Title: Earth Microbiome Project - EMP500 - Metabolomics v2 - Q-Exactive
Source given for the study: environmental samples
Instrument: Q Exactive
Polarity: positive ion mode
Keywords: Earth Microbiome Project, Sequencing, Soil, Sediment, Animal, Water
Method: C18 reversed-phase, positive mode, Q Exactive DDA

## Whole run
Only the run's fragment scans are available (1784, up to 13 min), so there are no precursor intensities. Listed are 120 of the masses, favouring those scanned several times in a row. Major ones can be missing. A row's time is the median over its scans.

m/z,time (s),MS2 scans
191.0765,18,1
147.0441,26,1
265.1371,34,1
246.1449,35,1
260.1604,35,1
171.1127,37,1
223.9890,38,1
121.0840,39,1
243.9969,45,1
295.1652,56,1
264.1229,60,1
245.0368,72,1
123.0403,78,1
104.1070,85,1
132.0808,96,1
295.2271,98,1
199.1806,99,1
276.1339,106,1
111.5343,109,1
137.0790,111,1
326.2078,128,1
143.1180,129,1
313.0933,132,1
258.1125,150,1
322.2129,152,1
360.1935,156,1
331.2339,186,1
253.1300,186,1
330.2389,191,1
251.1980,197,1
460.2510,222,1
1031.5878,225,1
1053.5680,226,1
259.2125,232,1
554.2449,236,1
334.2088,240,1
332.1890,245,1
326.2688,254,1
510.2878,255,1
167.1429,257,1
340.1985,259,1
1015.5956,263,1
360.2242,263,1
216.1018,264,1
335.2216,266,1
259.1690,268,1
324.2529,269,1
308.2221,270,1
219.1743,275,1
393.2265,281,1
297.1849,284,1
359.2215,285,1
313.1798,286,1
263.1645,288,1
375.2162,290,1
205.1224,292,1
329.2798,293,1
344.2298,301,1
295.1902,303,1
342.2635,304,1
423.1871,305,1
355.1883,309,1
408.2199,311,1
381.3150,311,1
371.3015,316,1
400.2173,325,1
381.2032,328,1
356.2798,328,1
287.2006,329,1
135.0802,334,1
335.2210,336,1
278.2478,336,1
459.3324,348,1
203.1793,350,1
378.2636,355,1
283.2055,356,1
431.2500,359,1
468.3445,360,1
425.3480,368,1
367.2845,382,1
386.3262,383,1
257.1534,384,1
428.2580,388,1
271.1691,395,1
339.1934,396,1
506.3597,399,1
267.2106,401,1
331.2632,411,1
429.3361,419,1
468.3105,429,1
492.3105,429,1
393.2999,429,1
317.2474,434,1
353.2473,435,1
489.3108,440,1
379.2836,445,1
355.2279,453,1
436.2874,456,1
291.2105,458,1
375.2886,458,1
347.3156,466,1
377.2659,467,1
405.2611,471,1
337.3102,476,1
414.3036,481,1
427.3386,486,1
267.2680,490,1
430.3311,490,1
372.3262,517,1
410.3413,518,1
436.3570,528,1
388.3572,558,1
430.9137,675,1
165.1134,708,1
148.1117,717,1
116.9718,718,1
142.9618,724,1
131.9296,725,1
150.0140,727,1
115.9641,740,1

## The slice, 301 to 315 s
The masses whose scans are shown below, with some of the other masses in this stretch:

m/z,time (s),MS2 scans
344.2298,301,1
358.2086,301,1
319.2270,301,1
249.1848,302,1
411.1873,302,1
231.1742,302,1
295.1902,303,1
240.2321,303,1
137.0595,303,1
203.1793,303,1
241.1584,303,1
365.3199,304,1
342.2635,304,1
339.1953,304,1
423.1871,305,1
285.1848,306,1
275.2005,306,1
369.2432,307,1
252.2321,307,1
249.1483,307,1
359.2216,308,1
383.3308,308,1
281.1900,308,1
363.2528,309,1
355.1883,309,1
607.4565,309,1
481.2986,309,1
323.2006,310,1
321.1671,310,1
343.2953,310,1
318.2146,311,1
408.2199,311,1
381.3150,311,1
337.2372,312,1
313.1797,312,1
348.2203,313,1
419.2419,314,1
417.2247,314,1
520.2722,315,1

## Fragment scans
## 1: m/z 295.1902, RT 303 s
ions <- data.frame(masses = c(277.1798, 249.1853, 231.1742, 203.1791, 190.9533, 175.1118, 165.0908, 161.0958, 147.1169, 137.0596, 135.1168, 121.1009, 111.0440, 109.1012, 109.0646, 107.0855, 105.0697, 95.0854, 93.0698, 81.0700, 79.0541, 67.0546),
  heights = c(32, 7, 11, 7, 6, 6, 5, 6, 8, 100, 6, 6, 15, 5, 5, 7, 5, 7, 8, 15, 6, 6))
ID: Ion formula C17H27O4+; adduct and structure open.
Fragment ions:
  277.1798: C17H25O3+
  249.1853: C16H25O2+
  231.1742: C16H23O+
  203.1791: C15H23+
  175.1118: C12H15O+
  165.0908: C10H13O2+
  161.0958: C11H13O+
  147.1169: C11H15+
  137.0596: C8H9O2+
  135.1168: C10H15+
  121.1009: C9H13+
  111.0440: C6H7O2+
  109.1012: C8H13+
  109.0646: C7H9O+
  107.0855: C8H11+
  105.0697: C8H9+
  95.0854: C7H11+
  93.0698: C7H9+
  81.0700: C6H9+
  79.0541: C6H7+
  67.0546: C5H7+

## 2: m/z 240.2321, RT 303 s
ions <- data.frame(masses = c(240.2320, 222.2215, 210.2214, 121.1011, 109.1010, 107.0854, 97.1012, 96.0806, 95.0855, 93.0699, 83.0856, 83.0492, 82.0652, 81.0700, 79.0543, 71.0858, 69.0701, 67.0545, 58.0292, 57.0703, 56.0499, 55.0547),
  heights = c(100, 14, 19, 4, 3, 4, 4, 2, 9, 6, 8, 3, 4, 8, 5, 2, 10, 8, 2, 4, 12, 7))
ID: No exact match. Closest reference: SPB 18:1;O2 ([M+H-H2O]+ 282.2791), shifted by -42.0470 (-C3H6). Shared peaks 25, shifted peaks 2. That gives C15H30NO+. The link is tentative.
Fragment ions:
  240.2320: C15H30NO+ precursor
  222.2215: C15H28N+
  210.2214: C14H28N+
  121.1011: C9H13+
  109.1010: C8H13+
  107.0854: C8H11+
  97.1012: C7H13+
  96.0806: C6H10N+
  95.0855: C7H11+
  93.0699: C7H9+
  83.0856: C6H11+
  83.0492: C5H7O+
  82.0652: C5H8N+
  81.0700: C6H9+
  79.0543: C6H7+
  71.0858: C5H11+
  69.0701: C5H9+
  67.0545: C5H7+
  58.0292: C2H4NO+
  57.0703: C4H9+
  56.0499: C3H6N+
  55.0547: C4H7+

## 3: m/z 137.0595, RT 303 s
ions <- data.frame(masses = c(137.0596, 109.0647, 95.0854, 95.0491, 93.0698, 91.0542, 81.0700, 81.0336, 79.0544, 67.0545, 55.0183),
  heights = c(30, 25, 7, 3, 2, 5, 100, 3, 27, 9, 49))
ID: Level 3: related to the [M+H]+ ion of 4-Methylcatechol, Cc1ccc(O)c(O)c1, with +C (+12.0000 Da). (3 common, 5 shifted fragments) Ion C8H9O2+, neutral C8H8O2. Treat the relationship as a lead only.
Fragment ions:
  137.0596: C8H9O2+ precursor
  109.0647: C7H9O+
  95.0491: C6H7O+
  93.0698: C7H9+
  91.0542: C7H7+
  81.0700: C6H9+
  81.0336: C5H5O+
  79.0544: C6H7+
  67.0545: C5H7+
  55.0183: C3H3O+

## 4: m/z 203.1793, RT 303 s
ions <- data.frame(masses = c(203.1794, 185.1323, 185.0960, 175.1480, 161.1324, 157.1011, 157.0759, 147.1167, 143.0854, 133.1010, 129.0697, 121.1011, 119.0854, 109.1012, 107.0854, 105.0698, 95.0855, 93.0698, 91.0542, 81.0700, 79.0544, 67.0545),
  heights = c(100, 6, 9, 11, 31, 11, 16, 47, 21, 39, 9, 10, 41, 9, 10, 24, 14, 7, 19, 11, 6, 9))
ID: Ion formula C15H23+; adduct and structure open.
Fragment ions:
  203.1794: C15H23+ precursor
  175.1480: C13H19+
  161.1324: C12H17+
  147.1167: C11H15+
  133.1010: C10H13+
  121.1011: C9H13+
  119.0854: C9H11+
  109.1012: C8H13+
  107.0854: C8H11+
  105.0698: C8H9+
  95.0855: C7H11+
  93.0698: C7H9+
  91.0542: C7H7+
  81.0700: C6H9+
  79.0544: C6H7+
  67.0545: C5H7+

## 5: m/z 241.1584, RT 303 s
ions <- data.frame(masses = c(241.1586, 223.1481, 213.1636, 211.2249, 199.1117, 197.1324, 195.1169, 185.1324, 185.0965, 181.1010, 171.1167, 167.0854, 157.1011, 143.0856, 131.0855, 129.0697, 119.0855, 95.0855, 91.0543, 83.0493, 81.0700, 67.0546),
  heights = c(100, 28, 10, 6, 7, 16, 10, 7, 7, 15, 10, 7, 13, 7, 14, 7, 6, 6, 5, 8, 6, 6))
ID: Ion formula C17H21O+; adduct and structure open.
Fragment ions:
  241.1586: C17H21O+ precursor
  223.1481: C17H19+
  213.1636: C16H21+
  199.1117: C14H15O+
  197.1324: C15H17+
  195.1169: C15H15+
  185.1324: C14H17+
  185.0965: C13H13O+
  181.1010: C14H13+
  171.1167: C13H15+
  167.0854: C13H11+
  157.1011: C12H13+
  143.0856: C11H11+
  131.0855: C10H11+
  129.0697: C10H9+
  119.0855: C9H11+
  95.0855: C7H11+
  91.0543: C7H7+
  83.0493: C5H7O+
  81.0700: C6H9+
  67.0546: C5H7+

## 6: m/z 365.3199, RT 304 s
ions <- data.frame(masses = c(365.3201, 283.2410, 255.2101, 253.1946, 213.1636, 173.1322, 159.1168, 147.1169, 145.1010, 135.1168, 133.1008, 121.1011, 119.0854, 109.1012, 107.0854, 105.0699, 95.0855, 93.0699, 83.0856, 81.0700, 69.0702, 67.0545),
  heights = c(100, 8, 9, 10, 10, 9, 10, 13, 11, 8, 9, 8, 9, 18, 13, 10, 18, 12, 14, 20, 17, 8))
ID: Ion formula C27H41+; adduct and structure open. Likely class: Steroids and steroid derivatives.
Fragment ions:
  365.3201: C27H41+ precursor
  283.2410: C21H31+
  255.2101: C19H27+
  253.1946: C19H25+
  213.1636: C16H21+
  173.1322: C13H17+
  159.1168: C12H15+
  147.1169: C11H15+
  145.1010: C11H13+
  135.1168: C10H15+
  133.1008: C10H13+
  121.1011: C9H13+
  119.0854: C9H11+
  109.1012: C8H13+
  107.0854: C8H11+
  105.0699: C8H9+
  95.0855: C7H11+
  93.0699: C7H9+
  83.0856: C6H11+
  81.0700: C6H9+
  69.0702: C5H9+
  67.0545: C5H7+

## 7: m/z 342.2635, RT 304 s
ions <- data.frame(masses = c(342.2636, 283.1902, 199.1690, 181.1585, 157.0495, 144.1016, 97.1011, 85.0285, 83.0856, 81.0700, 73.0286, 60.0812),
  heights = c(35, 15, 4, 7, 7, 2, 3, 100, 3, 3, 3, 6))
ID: CAR 12:1, C19H35NO4, [M+H]+; acylcarnitine by its class-specific fragments. Double-bond position and branching are not determined.
Fragment ions:
  342.2636: C19H36NO4+ precursor
  283.1902: C16H27O4+
  181.1585: C12H21O+
  157.0495: C7H9O4+
  85.0285: C4H5O2+
  60.0812: C3H10N+

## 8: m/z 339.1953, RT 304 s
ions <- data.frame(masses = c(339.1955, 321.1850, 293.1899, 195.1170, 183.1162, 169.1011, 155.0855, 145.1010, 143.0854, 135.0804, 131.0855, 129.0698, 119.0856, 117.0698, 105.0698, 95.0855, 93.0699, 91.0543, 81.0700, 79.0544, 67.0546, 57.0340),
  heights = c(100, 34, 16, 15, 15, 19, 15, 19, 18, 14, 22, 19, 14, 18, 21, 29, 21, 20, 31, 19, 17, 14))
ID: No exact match. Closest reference: Etonogestrel, C#CC1(O)CCC2C3CC=C4CC(=O)CCC4C3C(=C)CC21CC ([M+H]+ 325.2162), shifted by +13.9793 (+O -H2). 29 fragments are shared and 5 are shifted. Likely C22H26O3, observed as [M+H]+. The formula is firmer than the structure.
Fragment ions:
  339.1955: C22H27O3+ precursor
  321.1850: C22H25O2+
  195.1170: C15H15+
  183.1162: C14H15+
  169.1011: C13H13+
  155.0855: C12H11+
  145.1010: C11H13+
  143.0854: C11H11+
  135.0804: C9H11O+
  131.0855: C10H11+
  129.0698: C10H9+
  119.0856: C9H11+
  117.0698: C9H9+
  105.0698: C8H9+
  95.0855: C7H11+
  93.0699: C7H9+
  91.0543: C7H7+
  81.0700: C6H9+
  79.0544: C6H7+
  67.0546: C5H7+

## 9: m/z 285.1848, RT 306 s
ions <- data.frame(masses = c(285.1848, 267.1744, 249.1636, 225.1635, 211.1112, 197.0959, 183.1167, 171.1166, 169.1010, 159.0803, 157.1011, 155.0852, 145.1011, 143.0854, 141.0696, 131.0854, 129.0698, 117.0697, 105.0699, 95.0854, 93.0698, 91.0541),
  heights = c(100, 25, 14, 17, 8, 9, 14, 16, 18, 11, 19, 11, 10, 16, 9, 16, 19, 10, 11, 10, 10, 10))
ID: Ion formula C19H25O2+; adduct and structure open.
Fragment ions:
  285.1848: C19H25O2+ precursor
  267.1744: C19H23O+
  249.1636: C19H21+
  225.1635: C17H21+
  211.1112: C15H15O+
  197.0959: C14H13O+
  183.1167: C14H15+
  171.1166: C13H15+
  169.1010: C13H13+
  159.0803: C11H11O+
  157.1011: C12H13+
  155.0852: C12H11+
  145.1011: C11H13+
  143.0854: C11H11+
  141.0696: C11H9+
  131.0854: C10H11+
  129.0698: C10H9+
  117.0697: C9H9+
  105.0699: C8H9+
  95.0854: C7H11+
  93.0698: C7H9+
  91.0541: C7H7+

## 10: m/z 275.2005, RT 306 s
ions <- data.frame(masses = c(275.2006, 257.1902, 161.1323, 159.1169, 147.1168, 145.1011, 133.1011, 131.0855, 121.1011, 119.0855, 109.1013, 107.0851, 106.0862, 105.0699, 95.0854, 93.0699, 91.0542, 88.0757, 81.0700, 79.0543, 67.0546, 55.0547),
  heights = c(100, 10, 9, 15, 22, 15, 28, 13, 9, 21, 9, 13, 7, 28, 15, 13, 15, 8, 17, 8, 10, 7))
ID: C18H28O3, seen as [M+H-H2O]+: FA 18:4;O. Belongs to fatty acid.
Fragment ions:
  275.2006: C18H27O2+ precursor
  257.1902: C18H25O+
  161.1323: C12H17+
  159.1169: C12H15+
  147.1168: C11H15+
  145.1011: C11H13+
  133.1011: C10H13+
  131.0855: C10H11+
  121.1011: C9H13+
  119.0855: C9H11+
  109.1013: C8H13+
  107.0851: C8H11+
  105.0699: C8H9+
  95.0854: C7H11+
  93.0699: C7H9+
  91.0542: C7H7+
  81.0700: C6H9+
  79.0543: C6H7+
  67.0546: C5H7+
  55.0547: C4H7+

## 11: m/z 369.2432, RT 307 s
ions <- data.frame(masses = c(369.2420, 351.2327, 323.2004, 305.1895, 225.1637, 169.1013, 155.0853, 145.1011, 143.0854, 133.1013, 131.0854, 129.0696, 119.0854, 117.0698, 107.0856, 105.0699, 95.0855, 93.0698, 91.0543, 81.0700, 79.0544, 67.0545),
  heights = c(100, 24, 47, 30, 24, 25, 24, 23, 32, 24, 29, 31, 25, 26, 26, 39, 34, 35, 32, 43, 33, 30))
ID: Ion formula C24H33O3+; adduct and structure open.
Fragment ions:
  369.2420: C24H33O3+ precursor
  351.2327: C24H31O2+
  323.2004: C22H27O2+
  305.1895: C22H25O+
  225.1637: C17H21+
  169.1013: C13H13+
  155.0853: C12H11+
  145.1011: C11H13+
  143.0854: C11H11+
  133.1013: C10H13+
  131.0854: C10H11+
  129.0696: C10H9+
  119.0854: C9H11+
  117.0698: C9H9+
  107.0856: C8H11+
  105.0699: C8H9+
  95.0855: C7H11+
  93.0698: C7H9+
  91.0543: C7H7+
  81.0700: C6H9+
  79.0544: C6H7+
  67.0545: C5H7+

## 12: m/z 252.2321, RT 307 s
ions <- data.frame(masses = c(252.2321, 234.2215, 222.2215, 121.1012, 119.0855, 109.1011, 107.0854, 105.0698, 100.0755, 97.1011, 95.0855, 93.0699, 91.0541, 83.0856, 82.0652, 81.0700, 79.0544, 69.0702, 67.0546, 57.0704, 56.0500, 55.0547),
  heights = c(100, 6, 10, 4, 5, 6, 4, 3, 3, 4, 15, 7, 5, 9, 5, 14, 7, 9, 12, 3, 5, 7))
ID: A weak lead: SPB 16:2;O2, C16H31NO2, [M+H-H2O]+.
Fragment ions:
  252.2321: C16H30NO+ precursor
  234.2215: C16H28N+
  222.2215: C15H28N+
  121.1012: C9H13+
  119.0855: C9H11+
  109.1011: C8H13+
  107.0854: C8H11+
  105.0698: C8H9+
  100.0755: C5H10NO+
  97.1011: C7H13+
  95.0855: C7H11+
  93.0699: C7H9+
  91.0541: C7H7+
  83.0856: C6H11+
  82.0652: C5H8N+
  81.0700: C6H9+
  79.0544: C6H7+
  69.0702: C5H9+
  67.0546: C5H7+
  57.0704: C4H9+
  56.0500: C3H6N+
  55.0547: C4H7+

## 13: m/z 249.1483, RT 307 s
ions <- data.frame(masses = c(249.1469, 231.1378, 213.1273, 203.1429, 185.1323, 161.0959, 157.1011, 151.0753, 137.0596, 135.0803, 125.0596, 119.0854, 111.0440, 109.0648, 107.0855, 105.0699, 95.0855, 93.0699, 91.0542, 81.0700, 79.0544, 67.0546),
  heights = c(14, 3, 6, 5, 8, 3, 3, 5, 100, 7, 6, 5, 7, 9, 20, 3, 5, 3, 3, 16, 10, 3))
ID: Ion C15H21O3+, likely [M+H]+ of C15H20O3; structure open.
Fragment ions:
  249.1469: C15H21O3+ precursor
  213.1273: C15H17O+
  203.1429: C14H19O+
  185.1323: C14H17+
  151.0753: C9H11O2+
  137.0596: C8H9O2+
  135.0803: C9H11O+
  125.0596: C7H9O2+
  119.0854: C9H11+
  111.0440: C6H7O2+
  109.0648: C7H9O+
  107.0855: C8H11+
  95.0855: C7H11+
  81.0700: C6H9+
  79.0544: C6H7+

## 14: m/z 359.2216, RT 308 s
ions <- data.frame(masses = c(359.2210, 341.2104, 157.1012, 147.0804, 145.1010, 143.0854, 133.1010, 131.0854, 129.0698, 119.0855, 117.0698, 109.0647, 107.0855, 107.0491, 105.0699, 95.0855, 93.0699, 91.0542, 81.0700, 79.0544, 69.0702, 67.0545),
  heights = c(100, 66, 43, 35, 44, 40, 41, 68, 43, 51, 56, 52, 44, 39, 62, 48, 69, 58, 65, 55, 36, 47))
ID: Ion C22H31O4+, likely [M+H]+ of C22H30O4; structure open.
Fragment ions:
  359.2210: C22H31O4+ precursor
  341.2104: C22H29O3+
  157.1012: C12H13+
  147.0804: C10H11O+
  145.1010: C11H13+
  143.0854: C11H11+
  133.1010: C10H13+
  131.0854: C10H11+
  129.0698: C10H9+
  119.0855: C9H11+
  117.0698: C9H9+
  109.0647: C7H9O+
  107.0855: C8H11+
  107.0491: C7H7O+
  105.0699: C8H9+
  95.0855: C7H11+
  93.0699: C7H9+
  91.0542: C7H7+
  81.0700: C6H9+
  79.0544: C6H7+
  69.0702: C5H9+
  67.0545: C5H7+
Structure candidates for C22H30O4 [M+H]+, most likely first:
  Canrenoic acid, CC12CCC(=O)C=C1C=CC1C2CCC2(C)C1CCC2(O)CCC(=O)O (19%)
  not listed (81%)

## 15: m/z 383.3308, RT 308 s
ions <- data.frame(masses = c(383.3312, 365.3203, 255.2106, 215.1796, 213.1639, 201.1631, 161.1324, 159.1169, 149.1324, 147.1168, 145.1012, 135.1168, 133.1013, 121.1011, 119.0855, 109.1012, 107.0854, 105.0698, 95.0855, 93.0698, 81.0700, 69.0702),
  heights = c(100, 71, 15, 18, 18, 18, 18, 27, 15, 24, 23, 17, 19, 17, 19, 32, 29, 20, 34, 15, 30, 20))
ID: Ion formula C27H43O+; adduct and structure open. Likely class: Steroids and steroid derivatives.
Fragment ions:
  383.3312: C27H43O+ precursor
  365.3203: C27H41+
  255.2106: C19H27+
  215.1796: C16H23+
  213.1639: C16H21+
  201.1631: C15H21+
  161.1324: C12H17+
  159.1169: C12H15+
  149.1324: C11H17+
  147.1168: C11H15+
  145.1012: C11H13+
  135.1168: C10H15+
  133.1013: C10H13+
  121.1011: C9H13+
  119.0855: C9H11+
  109.1012: C8H13+
  107.0854: C8H11+
  105.0698: C8H9+
  95.0855: C7H11+
  93.0698: C7H9+
  81.0700: C6H9+
  69.0702: C5H9+

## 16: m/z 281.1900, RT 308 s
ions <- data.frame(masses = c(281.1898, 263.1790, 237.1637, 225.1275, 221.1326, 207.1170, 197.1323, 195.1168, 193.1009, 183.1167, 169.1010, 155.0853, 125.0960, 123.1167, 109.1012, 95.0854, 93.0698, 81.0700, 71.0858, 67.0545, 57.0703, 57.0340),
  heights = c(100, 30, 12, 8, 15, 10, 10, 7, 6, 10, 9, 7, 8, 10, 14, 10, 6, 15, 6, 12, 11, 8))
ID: Ion formula C20H25O+; adduct and structure open.
Fragment ions:
  281.1898: C20H25O+ precursor
  263.1790: C20H23+
  237.1637: C18H21+
  225.1275: C16H17O+
  221.1326: C17H17+
  207.1170: C16H15+
  197.1323: C15H17+
  195.1168: C15H15+
  193.1009: C15H13+
  183.1167: C14H15+
  169.1010: C13H13+
  155.0853: C12H11+
  125.0960: C8H13O+
  123.1167: C9H15+
  109.1012: C8H13+
  95.0854: C7H11+
  93.0698: C7H9+
  81.0700: C6H9+
  71.0858: C5H11+
  67.0545: C5H7+
  57.0703: C4H9+
  57.0340: C3H5O+

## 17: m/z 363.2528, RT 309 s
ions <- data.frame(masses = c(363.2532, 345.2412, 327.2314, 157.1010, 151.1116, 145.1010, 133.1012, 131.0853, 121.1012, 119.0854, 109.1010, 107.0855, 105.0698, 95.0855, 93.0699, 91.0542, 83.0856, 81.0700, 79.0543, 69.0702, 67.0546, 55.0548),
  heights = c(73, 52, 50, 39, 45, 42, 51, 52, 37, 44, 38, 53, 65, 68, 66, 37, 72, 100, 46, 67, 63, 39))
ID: Ion formula C22H35O4+; adduct and structure open.
Fragment ions:
  363.2532: C22H35O4+ precursor
  345.2412: C22H33O3+
  327.2314: C22H31O2+
  157.1010: C12H13+
  151.1116: C10H15O+
  145.1010: C11H13+
  133.1012: C10H13+
  131.0853: C10H11+
  121.1012: C9H13+
  119.0854: C9H11+
  109.1010: C8H13+
  107.0855: C8H11+
  105.0698: C8H9+
  95.0855: C7H11+
  93.0699: C7H9+
  91.0542: C7H7+
  83.0856: C6H11+
  81.0700: C6H9+
  79.0543: C6H7+
  69.0702: C5H9+
  67.0546: C5H7+
  55.0548: C4H7+
Structure candidates for C22H36O5 [M+H-H2O]+, most likely first:
  CCCCCC(O)C=CC1C(O)CC2OC(=CCCCC(=O)OCC)CC21 (5%)
  CCCCCC(O)C=CC1C(=O)CC(O)C1CC=CCCCC(=O)OCC (5%)
  not listed (90%)

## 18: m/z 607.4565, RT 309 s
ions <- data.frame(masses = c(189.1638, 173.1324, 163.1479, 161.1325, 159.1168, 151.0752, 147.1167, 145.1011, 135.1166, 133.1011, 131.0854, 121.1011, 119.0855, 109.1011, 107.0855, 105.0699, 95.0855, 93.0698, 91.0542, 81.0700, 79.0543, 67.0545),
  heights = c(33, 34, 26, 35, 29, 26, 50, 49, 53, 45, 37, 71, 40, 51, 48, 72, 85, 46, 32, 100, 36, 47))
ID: Tentative composition C36H63O7+.
Fragment ions:
  189.1638: C14H21+
  173.1324: C13H17+
  163.1479: C12H19+
  161.1325: C12H17+
  159.1168: C12H15+
  151.0752: C9H11O2+
  147.1167: C11H15+
  145.1011: C11H13+
  135.1166: C10H15+
  133.1011: C10H13+
  131.0854: C10H11+
  121.1011: C9H13+
  119.0855: C9H11+
  109.1011: C8H13+
  107.0855: C8H11+
  105.0699: C8H9+
  95.0855: C7H11+
  93.0698: C7H9+
  91.0542: C7H7+
  81.0700: C6H9+
  79.0543: C6H7+
  67.0545: C5H7+

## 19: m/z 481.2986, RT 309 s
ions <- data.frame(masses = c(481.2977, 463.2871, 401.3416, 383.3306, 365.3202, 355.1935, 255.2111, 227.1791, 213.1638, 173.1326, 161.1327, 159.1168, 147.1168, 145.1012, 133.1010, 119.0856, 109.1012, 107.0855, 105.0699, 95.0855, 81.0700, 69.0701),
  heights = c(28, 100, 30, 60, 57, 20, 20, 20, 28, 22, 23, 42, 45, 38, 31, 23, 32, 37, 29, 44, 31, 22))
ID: Ion formula C27H45O5S+; adduct and structure open. Likely class: Steroids and steroid derivatives.
Fragment ions:
  481.2977: C27H45O5S+ precursor
  463.2871: C27H43O4S+
  401.3416: C27H45O2+
  383.3306: C27H43O+
  355.1935: C19H31O4S+
  255.2111: C19H27+
  227.1791: C17H23+
  213.1638: C16H21+
  173.1326: C13H17+
  161.1327: C12H17+
  159.1168: C12H15+
  147.1168: C11H15+
  145.1012: C11H13+
  133.1010: C10H13+
  119.0856: C9H11+
  109.1012: C8H13+
  107.0855: C8H11+
  105.0699: C8H9+
  95.0855: C7H11+
  81.0700: C6H9+
  69.0701: C5H9+

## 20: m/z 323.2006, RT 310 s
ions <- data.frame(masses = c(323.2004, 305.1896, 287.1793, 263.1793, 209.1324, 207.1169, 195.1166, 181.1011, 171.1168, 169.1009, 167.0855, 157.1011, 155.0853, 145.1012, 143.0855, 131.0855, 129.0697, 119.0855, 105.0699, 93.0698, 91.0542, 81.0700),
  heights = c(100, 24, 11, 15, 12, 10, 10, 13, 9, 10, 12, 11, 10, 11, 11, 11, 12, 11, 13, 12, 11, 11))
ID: Ion formula C22H27O2+; adduct and structure open.
Fragment ions:
  323.2004: C22H27O2+ precursor
  305.1896: C22H25O+
  287.1793: C22H23+
  263.1793: C20H23+
  209.1324: C16H17+
  207.1169: C16H15+
  195.1166: C15H15+
  181.1011: C14H13+
  171.1168: C13H15+
  169.1009: C13H13+
  167.0855: C13H11+
  157.1011: C12H13+
  155.0853: C12H11+
  145.1012: C11H13+
  143.0855: C11H11+
  131.0855: C10H11+
  129.0697: C10H9+
  119.0855: C9H11+
  105.0699: C8H9+
  93.0698: C7H9+
  91.0542: C7H7+
  81.0700: C6H9+

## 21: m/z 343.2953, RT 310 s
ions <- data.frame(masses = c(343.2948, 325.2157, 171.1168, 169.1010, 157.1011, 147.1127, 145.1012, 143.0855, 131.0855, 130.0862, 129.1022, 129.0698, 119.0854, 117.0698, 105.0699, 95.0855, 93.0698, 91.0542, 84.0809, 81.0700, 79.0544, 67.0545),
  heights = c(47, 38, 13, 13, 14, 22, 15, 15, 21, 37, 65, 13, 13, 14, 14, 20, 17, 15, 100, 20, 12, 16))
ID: [M+H]+, C19H38N2O3, CCCCCCCCCCCCC(=O)NC(CCCCN)C(=O)O, Lys-C13:0 [level 2] Chain, branch and double-bond positions are not determined.
Fragment ions:
  343.2948: C19H39N2O3+ precursor
  171.1168: C13H15+
  169.1010: C13H13+
  157.1011: C12H13+
  147.1127: C6H15N2O2+
  145.1012: C11H13+
  143.0855: C11H11+
  131.0855: C10H11+
  130.0862: C6H12NO2+
  129.1022: C6H13N2O+
  129.0698: C10H9+
  119.0854: C9H11+
  117.0698: C9H9+
  105.0699: C8H9+
  95.0855: C7H11+
  93.0698: C7H9+
  91.0542: C7H7+
  84.0809: C5H10N+
  81.0700: C6H9+
  79.0544: C6H7+
  67.0545: C5H7+

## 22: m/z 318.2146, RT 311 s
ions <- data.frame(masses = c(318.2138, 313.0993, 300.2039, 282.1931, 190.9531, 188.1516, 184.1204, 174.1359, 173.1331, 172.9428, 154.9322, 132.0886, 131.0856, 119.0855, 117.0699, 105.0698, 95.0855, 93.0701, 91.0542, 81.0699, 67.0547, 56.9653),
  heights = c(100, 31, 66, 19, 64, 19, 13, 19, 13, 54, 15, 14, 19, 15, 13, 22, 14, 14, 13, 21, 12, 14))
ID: Ion formula C20H29O3+; adduct and structure open. The selected precursor is its M+1 isotope peak.

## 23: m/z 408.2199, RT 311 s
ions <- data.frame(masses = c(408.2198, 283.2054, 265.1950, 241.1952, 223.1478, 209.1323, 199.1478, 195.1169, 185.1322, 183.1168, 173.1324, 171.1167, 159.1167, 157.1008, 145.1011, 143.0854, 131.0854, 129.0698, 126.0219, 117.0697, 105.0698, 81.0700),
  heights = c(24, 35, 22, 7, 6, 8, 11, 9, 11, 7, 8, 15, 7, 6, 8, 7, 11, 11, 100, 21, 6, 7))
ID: Level 3: related to FA 20:5 amide of taurine, with -H2 (-2.0157 Da). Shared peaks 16, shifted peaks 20. That gives C22H33NO4S ([M+H]+). Most simply two fewer hydrogens (one more ring or double bond), position undetermined. Treat the relationship as a lead only.
Fragment ions:
  408.2198: C22H34NO4S+ precursor
  283.2054: C20H27O+
  265.1950: C20H25+
  241.1952: C18H25+
  223.1478: C17H19+
  209.1323: C16H17+
  199.1478: C15H19+
  195.1169: C15H15+
  185.1322: C14H17+
  183.1168: C14H15+
  173.1324: C13H17+
  171.1167: C13H15+
  159.1167: C12H15+
  157.1008: C12H13+
  145.1011: C11H13+
  143.0854: C11H11+
  131.0854: C10H11+
  129.0698: C10H9+
  126.0219: C2H8NO3S+
  117.0697: C9H9+
  105.0698: C8H9+
  81.0700: C6H9+

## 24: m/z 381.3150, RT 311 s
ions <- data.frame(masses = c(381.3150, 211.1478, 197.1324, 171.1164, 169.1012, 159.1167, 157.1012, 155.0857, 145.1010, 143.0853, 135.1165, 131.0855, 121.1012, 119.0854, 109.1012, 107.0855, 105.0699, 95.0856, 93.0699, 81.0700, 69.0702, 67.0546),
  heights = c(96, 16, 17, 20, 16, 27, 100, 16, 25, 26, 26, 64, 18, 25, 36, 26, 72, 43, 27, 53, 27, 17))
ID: Ion formula C27H41O+; adduct and structure open. Likely class: Steroids and steroid derivatives.
Fragment ions:
  381.3150: C27H41O+ precursor
  211.1478: C16H19+
  197.1324: C15H17+
  171.1164: C13H15+
  169.1012: C13H13+
  159.1167: C12H15+
  157.1012: C12H13+
  155.0857: C12H11+
  145.1010: C11H13+
  143.0853: C11H11+
  135.1165: C10H15+
  131.0855: C10H11+
  121.1012: C9H13+
  119.0854: C9H11+
  109.1012: C8H13+
  107.0855: C8H11+
  105.0699: C8H9+
  95.0856: C7H11+
  93.0699: C7H9+
  81.0700: C6H9+
  69.0702: C5H9+
  67.0546: C5H7+

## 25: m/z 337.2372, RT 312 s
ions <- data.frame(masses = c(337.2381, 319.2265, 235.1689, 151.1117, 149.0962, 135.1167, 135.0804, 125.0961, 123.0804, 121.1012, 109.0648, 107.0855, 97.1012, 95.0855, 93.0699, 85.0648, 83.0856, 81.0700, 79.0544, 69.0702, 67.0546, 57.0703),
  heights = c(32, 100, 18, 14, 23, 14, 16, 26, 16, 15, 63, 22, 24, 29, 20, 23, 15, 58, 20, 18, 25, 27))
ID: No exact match. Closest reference: FA 18:3;O2 ([M+H-H2O]+ 293.2111), shifted by +44.0262 (+C2H4O). (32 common, 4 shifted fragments) Ion formula C20H33O4+. The formula is firmer than the structure.
Fragment ions:
  337.2381: C20H33O4+ precursor
  319.2265: C20H31O3+
  151.1117: C10H15O+
  149.0962: C10H13O+
  135.1167: C10H15+
  135.0804: C9H11O+
  125.0961: C8H13O+
  123.0804: C8H11O+
  121.1012: C9H13+
  109.0648: C7H9O+
  107.0855: C8H11+
  97.1012: C7H13+
  95.0855: C7H11+
  93.0699: C7H9+
  85.0648: C5H9O+
  83.0856: C6H11+
  81.0700: C6H9+
  79.0544: C6H7+
  69.0702: C5H9+
  67.0546: C5H7+

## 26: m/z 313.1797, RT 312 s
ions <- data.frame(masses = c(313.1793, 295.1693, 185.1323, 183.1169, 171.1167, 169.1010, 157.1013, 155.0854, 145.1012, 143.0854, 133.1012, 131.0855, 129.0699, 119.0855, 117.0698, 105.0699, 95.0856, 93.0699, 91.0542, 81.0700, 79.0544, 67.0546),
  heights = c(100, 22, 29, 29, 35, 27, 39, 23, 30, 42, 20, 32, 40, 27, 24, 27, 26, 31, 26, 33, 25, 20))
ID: Ion formula C20H25O3+; adduct and structure open.
Fragment ions:
  313.1793: C20H25O3+ precursor
  295.1693: C20H23O2+
  185.1323: C14H17+
  183.1169: C14H15+
  171.1167: C13H15+
  169.1010: C13H13+
  157.1013: C12H13+
  155.0854: C12H11+
  145.1012: C11H13+
  143.0854: C11H11+
  133.1012: C10H13+
  131.0855: C10H11+
  129.0699: C10H9+
  119.0855: C9H11+
  117.0698: C9H9+
  105.0699: C8H9+
  95.0856: C7H11+
  93.0699: C7H9+
  91.0542: C7H7+
  81.0700: C6H9+
  79.0544: C6H7+
  67.0546: C5H7+

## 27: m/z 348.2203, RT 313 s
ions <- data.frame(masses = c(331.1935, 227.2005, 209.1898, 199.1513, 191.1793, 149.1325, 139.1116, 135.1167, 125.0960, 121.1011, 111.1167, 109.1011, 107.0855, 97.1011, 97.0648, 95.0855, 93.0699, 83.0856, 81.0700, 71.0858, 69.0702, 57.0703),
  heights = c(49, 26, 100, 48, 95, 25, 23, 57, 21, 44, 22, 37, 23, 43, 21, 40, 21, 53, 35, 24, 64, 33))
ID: Ion formula C17H34NO4S+; adduct and structure open.
Fragment ions:
  331.1935: C17H31O4S+
  227.2005: C14H27O2+
  209.1898: C14H25O+
  199.1513: C12H23S+
  191.1793: C14H23+
  149.1325: C11H17+
  139.1116: C9H15O+
  135.1167: C10H15+
  125.0960: C8H13O+
  121.1011: C9H13+
  111.1167: C8H15+
  109.1011: C8H13+
  107.0855: C8H11+
  97.1011: C7H13+
  97.0648: C6H9O+
  95.0855: C7H11+
  93.0699: C7H9+
  83.0856: C6H11+
  81.0700: C6H9+
  71.0858: C5H11+
  69.0702: C5H9+
  57.0703: C4H9+

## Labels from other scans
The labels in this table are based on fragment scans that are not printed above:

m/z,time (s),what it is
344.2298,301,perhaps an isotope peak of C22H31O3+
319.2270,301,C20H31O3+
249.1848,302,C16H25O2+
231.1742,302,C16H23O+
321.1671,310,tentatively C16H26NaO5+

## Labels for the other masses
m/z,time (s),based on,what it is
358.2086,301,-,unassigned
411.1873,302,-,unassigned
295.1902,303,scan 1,C17H27O4+
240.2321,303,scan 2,C15H30NO+
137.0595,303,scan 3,probably C8H8O2 [M+H]+
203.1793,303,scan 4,C15H23+
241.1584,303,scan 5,C17H21O+
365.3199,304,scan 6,C27H41+
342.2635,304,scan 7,"CAR 12:1, C19H35NO4 [M+H]+"
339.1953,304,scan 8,probably C22H26O3 [M+H]+
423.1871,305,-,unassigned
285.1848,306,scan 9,C19H25O2+
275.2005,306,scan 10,"putatively FA 18:4;O, C18H28O3 [M+H-H2O]+"
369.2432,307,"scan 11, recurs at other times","C24H33O3+ (perhaps background, or a peak's tail)"
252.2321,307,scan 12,"tentatively SPB 16:2;O2, C16H31NO2 [M+H-H2O]+"
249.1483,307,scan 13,probably C15H20O3 [M+H]+
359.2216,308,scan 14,probably C22H30O4 [M+H]+
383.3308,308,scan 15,C27H43O+
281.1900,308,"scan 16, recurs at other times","C20H25O+ (perhaps background, or a peak's tail)"
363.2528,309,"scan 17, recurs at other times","C22H35O4+ (perhaps background, or a peak's tail)"
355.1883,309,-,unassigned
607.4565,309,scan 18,tentatively C36H63O7+
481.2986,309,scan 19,C27H45O5S+
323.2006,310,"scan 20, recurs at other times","C22H27O2+ (perhaps background, or a peak's tail)"
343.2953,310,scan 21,"putatively Lys-C13:0 or an isomer, C19H38N2O3 [M+H]+"
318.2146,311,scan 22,perhaps an isotope peak of C20H29O3+
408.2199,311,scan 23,probably C22H33NO4S [M+H]+
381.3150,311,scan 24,C27H41O+
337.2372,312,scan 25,C20H33O4+
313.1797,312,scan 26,C20H25O3+
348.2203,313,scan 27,C17H34NO4S+
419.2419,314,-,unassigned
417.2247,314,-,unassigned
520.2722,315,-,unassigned